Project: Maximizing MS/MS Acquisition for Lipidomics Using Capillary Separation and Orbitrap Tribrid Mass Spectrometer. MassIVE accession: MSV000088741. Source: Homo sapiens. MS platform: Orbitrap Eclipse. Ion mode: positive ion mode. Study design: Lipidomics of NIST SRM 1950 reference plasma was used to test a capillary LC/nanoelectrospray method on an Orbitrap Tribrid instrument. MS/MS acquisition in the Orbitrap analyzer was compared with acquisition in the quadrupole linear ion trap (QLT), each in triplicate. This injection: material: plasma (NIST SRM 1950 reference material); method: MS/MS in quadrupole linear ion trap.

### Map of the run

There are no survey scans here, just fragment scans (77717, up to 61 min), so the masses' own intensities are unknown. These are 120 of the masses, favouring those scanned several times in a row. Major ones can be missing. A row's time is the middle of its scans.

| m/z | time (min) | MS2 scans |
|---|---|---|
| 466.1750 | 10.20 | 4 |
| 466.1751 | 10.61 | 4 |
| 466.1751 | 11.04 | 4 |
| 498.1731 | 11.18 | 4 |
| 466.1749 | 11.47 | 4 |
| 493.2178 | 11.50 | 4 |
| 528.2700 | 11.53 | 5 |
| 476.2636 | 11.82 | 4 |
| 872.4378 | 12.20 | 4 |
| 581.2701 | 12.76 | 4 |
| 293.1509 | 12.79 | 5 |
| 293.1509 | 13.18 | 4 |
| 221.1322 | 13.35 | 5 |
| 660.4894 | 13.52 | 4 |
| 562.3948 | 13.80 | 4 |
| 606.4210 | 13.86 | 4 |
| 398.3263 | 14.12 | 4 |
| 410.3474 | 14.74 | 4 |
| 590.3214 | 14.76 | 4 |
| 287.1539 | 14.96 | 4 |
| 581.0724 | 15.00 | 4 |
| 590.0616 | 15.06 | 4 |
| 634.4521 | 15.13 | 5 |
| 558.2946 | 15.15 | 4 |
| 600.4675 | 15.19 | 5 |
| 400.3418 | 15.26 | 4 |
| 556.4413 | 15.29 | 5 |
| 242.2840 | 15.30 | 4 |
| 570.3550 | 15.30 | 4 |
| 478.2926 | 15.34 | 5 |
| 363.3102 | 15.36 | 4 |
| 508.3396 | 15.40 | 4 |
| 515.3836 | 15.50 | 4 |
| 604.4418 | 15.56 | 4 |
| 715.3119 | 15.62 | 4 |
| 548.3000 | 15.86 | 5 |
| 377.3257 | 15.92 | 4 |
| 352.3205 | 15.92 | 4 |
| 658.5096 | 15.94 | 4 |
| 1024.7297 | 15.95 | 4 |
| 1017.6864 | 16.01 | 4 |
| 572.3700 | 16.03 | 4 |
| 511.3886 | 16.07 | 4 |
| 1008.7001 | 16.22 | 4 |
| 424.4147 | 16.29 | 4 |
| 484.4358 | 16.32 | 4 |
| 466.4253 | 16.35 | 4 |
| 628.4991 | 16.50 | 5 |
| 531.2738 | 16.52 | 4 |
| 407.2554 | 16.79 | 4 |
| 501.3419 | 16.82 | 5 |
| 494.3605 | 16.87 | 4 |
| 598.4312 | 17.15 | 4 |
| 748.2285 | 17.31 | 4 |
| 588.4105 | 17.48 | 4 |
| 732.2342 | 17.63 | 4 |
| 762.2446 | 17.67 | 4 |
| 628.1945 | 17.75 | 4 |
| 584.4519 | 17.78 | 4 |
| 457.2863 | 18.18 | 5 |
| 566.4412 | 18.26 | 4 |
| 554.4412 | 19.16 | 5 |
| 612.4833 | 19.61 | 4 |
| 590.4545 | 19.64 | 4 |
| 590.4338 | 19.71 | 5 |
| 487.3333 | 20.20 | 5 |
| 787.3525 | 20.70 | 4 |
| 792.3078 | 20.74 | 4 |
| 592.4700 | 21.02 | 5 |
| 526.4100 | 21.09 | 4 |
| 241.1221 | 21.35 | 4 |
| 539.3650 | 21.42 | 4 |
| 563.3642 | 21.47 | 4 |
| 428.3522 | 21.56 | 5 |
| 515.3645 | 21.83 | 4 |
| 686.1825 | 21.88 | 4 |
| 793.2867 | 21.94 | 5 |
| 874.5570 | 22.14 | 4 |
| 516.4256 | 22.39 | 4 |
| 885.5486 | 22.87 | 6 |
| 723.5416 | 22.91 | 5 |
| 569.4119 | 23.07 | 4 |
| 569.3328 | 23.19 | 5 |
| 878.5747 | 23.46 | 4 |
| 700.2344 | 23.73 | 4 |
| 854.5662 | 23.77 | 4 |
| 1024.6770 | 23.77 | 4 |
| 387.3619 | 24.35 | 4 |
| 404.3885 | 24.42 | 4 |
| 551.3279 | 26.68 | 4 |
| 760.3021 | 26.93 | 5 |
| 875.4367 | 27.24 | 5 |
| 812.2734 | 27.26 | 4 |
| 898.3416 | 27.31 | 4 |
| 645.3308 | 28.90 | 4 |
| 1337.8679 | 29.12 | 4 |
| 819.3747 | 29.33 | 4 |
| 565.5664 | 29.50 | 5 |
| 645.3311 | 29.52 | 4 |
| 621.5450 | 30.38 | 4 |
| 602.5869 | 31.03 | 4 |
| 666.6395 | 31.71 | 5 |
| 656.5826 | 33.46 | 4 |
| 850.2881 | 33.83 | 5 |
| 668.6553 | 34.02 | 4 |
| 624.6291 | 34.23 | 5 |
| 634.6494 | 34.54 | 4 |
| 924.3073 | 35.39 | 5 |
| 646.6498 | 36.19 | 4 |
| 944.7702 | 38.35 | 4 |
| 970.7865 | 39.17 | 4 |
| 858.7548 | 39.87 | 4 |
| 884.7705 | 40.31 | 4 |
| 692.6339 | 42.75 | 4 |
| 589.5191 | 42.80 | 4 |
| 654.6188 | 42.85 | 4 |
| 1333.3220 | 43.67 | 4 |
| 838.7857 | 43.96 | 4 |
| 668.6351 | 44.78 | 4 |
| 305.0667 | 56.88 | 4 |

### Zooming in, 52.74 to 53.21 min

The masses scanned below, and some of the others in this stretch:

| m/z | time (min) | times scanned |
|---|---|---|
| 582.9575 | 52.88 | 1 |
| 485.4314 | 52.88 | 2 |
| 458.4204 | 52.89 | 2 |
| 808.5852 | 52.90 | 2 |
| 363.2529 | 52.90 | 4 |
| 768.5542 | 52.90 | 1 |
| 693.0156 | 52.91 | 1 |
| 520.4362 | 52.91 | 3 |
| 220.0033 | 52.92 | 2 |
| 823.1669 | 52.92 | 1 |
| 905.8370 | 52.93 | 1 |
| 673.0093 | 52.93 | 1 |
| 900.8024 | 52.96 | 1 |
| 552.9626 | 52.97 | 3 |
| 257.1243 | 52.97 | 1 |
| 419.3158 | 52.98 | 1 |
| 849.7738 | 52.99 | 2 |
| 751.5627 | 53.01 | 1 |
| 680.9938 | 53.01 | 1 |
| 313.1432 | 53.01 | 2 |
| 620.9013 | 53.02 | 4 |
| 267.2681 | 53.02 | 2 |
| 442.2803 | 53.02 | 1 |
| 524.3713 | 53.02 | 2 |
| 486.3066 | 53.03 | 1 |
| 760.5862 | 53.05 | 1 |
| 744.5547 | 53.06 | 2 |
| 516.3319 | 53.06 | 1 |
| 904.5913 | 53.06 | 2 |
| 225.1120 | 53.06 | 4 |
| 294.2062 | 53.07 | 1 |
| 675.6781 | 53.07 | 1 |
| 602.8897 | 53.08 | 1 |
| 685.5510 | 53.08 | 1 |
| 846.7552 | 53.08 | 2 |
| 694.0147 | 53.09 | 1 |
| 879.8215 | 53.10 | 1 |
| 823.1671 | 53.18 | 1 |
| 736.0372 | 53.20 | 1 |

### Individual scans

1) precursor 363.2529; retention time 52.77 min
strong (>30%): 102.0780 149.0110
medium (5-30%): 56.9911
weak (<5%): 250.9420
Ion formula probably C22H35O4+. A better scan would help confirm this. Some main peaks are unassigned, so the spectrum may be mixed.

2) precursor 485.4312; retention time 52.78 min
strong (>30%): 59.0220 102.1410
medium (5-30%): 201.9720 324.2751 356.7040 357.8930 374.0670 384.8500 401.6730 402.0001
Ion formula probably C28H57N2O4+. Another ion of the same compound would help confirm this. Some main peaks are unassigned, so the spectrum may be mixed.

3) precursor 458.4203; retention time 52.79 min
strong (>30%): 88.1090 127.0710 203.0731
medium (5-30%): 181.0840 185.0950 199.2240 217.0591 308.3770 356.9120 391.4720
Ion formula probably C27H56NO4+. Some main peaks are unassigned, so the spectrum may be mixed.

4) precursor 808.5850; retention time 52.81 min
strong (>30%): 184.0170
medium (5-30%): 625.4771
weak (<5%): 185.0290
Ion formula probably C46H83NO8P+.

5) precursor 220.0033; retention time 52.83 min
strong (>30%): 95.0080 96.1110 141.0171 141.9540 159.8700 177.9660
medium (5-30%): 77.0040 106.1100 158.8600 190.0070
No confident match or formula.

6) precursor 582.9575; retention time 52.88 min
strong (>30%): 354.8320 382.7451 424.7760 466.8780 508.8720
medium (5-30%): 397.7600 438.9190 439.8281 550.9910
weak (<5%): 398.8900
Likely inorganic or metal-containing ion.

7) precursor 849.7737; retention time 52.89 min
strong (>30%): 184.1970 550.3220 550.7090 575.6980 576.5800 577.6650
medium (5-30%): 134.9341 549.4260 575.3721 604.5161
Ion formula probably C53H102NO6+. What was isolated is the M+1 isotope of that ion.

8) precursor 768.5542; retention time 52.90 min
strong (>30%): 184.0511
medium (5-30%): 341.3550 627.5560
Ion formula probably C43H79NO8P+.

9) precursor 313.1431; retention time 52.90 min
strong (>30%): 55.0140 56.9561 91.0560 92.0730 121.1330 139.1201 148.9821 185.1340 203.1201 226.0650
Unassigned.

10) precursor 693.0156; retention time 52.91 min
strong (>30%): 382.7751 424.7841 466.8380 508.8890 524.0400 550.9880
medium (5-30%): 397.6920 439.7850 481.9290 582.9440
Likely inorganic or metal-containing ion.

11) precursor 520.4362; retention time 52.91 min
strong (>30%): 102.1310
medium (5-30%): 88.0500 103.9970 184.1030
Ion formula probably C32H58NO4+. Some main peaks are unassigned, so the spectrum may be mixed.

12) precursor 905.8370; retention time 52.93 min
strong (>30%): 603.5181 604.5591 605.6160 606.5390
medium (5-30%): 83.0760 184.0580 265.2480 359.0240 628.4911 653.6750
Unassigned.

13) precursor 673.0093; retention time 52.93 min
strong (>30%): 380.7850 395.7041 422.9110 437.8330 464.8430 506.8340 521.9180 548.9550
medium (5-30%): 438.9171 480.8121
Likely inorganic or metal-containing ion.

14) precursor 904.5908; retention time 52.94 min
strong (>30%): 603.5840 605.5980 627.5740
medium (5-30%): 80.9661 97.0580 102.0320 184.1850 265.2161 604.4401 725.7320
Ion formula probably C47H87NO13P+.
Peaks: m/z 265.2161 C17H29O2+; m/z 604.4401 C32H62NO9+; m/z 605.5980 C44H77+; m/z 627.5740 C45H73N+•

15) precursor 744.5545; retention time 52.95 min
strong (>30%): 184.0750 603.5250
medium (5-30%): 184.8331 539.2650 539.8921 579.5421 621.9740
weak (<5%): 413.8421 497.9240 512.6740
Ion formula probably C41H79NO8P+.
Peaks: m/z 184.0750 C12H10NO+

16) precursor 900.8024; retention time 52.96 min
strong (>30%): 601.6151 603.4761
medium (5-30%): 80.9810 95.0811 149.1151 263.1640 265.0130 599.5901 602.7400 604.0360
Ion formula C57H106NO6+; adduct and structure open. Likely class: Glycerolipids.
Peaks: m/z 263.1640 C16H23O3+

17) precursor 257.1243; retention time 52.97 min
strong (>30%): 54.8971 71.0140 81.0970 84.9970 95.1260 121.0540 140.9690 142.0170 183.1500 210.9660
No confident match or formula.

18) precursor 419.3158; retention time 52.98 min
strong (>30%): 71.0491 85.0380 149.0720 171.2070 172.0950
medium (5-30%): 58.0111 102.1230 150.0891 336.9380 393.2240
Ion formula probably C26H43O4+. Some main peaks are unassigned, so the spectrum may be mixed.

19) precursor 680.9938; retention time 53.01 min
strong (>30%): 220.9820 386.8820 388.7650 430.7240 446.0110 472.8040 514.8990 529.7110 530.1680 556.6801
Likely inorganic or metal-containing ion.

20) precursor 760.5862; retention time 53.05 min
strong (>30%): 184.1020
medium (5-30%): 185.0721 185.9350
Ion formula C42H83NO8P+; adduct and structure open. A better scan would help confirm this.

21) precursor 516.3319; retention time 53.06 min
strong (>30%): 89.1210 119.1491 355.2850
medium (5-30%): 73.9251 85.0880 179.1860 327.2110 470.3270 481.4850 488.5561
Ion formula probably C30H46NO6+. Some main peaks are unassigned, so the spectrum may be mixed.

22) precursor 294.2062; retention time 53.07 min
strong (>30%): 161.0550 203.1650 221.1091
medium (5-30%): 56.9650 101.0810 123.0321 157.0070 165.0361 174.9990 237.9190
Ion formula probably C17H28NO3+. Some main peaks are unassigned, so the spectrum may be mixed.

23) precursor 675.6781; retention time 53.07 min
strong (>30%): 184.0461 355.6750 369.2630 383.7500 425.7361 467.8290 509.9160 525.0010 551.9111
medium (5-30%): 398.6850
Likely inorganic or metal-containing ion.

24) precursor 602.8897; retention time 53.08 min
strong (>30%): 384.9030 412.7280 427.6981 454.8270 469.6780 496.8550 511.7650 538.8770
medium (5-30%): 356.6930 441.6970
Likely inorganic or metal-containing ion.

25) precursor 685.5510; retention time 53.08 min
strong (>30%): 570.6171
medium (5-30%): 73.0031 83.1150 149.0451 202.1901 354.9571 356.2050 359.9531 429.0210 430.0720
Unknown.

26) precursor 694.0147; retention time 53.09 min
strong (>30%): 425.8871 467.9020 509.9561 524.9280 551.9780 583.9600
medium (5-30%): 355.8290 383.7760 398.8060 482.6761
Likely inorganic or metal-containing ion.

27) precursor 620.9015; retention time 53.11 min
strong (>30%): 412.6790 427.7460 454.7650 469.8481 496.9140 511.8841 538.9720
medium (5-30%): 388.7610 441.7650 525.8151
Likely inorganic or metal-containing ion.

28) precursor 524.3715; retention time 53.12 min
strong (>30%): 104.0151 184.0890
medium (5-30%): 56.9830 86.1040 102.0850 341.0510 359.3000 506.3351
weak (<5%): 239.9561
Ion formula probably C26H55NO7P+. Likely class: Glycerophospholipids.

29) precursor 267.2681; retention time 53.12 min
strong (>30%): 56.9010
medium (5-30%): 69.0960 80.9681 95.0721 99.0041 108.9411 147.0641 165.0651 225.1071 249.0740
Not annotated.

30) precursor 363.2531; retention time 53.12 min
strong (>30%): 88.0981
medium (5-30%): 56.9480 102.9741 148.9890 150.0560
Ion formula probably C22H35O4+. Some main peaks are unassigned, so the spectrum may be mixed.

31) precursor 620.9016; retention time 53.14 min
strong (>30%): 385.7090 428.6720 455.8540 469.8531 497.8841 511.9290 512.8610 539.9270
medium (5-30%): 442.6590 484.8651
Likely inorganic or metal-containing ion.

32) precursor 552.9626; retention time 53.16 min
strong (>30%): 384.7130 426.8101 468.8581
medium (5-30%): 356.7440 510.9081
Likely inorganic or metal-containing ion.

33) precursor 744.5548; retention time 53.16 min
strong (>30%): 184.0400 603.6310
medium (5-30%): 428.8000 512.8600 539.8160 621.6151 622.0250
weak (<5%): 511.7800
Ion formula probably C41H79NO8P+. A better scan would help confirm this.

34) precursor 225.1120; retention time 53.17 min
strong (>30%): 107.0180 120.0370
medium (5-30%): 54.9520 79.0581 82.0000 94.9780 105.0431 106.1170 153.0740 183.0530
Ion formula C12H17O4+; adduct and structure open. A better scan would help confirm this. Some main peaks are unassigned, so the spectrum may be mixed.

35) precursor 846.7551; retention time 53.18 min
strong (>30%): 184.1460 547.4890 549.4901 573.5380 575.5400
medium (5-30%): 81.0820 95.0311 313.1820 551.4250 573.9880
Ion formula probably C53H100NO6+.

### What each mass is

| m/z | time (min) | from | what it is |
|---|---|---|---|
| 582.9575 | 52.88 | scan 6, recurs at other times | probably an inorganic or metal-containing ion (perhaps background, or a peak's tail) |
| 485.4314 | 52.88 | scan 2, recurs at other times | tentatively C28H57N2O4+ (the spectrum may be mixed) (perhaps background, or a peak's tail) |
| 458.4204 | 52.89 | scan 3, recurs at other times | tentatively C27H56NO4+ (the spectrum may be mixed) (perhaps background, or a peak's tail) |
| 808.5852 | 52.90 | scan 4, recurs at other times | tentatively C46H83NO8P+ (perhaps background, or a peak's tail) |
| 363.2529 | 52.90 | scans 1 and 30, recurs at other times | tentatively C22H35O4+ (the spectrum may be mixed) (perhaps background, or a peak's tail) |
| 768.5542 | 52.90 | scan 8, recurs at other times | tentatively C43H79NO8P+ (perhaps background, or a peak's tail) |
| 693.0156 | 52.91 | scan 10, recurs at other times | probably an inorganic or metal-containing ion (perhaps background, or a peak's tail) |
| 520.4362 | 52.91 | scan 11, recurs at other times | tentatively C32H58NO4+ (the spectrum may be mixed) (perhaps background, or a peak's tail) |
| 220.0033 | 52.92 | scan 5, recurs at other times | no label (perhaps background, or a peak's tail) |
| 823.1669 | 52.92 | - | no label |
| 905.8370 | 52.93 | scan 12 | no label |
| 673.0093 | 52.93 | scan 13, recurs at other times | probably an inorganic or metal-containing ion (perhaps background, or a peak's tail) |
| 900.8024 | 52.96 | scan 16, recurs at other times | C57H106NO6+ (perhaps background, or a peak's tail) |
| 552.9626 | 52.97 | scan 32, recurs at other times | probably an inorganic or metal-containing ion (perhaps background, or a peak's tail) |
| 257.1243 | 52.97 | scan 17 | no label |
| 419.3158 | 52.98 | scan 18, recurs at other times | tentatively C26H43O4+ (the spectrum may be mixed) (perhaps background, or a peak's tail) |
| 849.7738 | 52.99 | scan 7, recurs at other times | perhaps an isotope peak of C53H102NO6+ (perhaps background, or a peak's tail) |
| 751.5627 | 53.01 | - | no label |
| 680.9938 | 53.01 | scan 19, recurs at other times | probably an inorganic or metal-containing ion (perhaps background, or a peak's tail) |
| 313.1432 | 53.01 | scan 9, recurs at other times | no label (perhaps background, or a peak's tail) |
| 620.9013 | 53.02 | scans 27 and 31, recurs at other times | probably an inorganic or metal-containing ion (perhaps background, or a peak's tail) |
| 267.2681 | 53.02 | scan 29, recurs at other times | no label (perhaps background, or a peak's tail) |
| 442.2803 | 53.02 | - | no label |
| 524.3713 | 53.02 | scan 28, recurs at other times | tentatively C26H55NO7P+ (perhaps background, or a peak's tail) |
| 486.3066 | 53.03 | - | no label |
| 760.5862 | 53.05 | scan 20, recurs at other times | probably C42H83NO8P+ (perhaps background, or a peak's tail) |
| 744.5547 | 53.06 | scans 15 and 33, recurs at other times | tentatively C41H79NO8P+ (perhaps background, or a peak's tail) |
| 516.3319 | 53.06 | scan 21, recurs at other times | tentatively C30H46NO6+ (the spectrum may be mixed) (perhaps background, or a peak's tail) |
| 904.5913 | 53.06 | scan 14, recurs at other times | tentatively C47H87NO13P+ (perhaps background, or a peak's tail) |
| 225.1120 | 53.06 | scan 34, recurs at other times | probably C12H17O4+ (the spectrum may be mixed) (perhaps background, or a peak's tail) |
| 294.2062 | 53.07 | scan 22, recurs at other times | tentatively C17H28NO3+ (the spectrum may be mixed) (perhaps background, or a peak's tail) |
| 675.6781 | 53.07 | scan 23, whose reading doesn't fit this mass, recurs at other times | no label (perhaps background, or a peak's tail) |
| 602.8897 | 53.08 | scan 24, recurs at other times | probably an inorganic or metal-containing ion (perhaps background, or a peak's tail) |
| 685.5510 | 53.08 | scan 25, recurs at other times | no label (perhaps background, or a peak's tail) |
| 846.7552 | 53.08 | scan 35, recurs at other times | tentatively C53H100NO6+ (perhaps background, or a peak's tail) |
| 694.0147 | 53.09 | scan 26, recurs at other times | probably an inorganic or metal-containing ion (perhaps background, or a peak's tail) |
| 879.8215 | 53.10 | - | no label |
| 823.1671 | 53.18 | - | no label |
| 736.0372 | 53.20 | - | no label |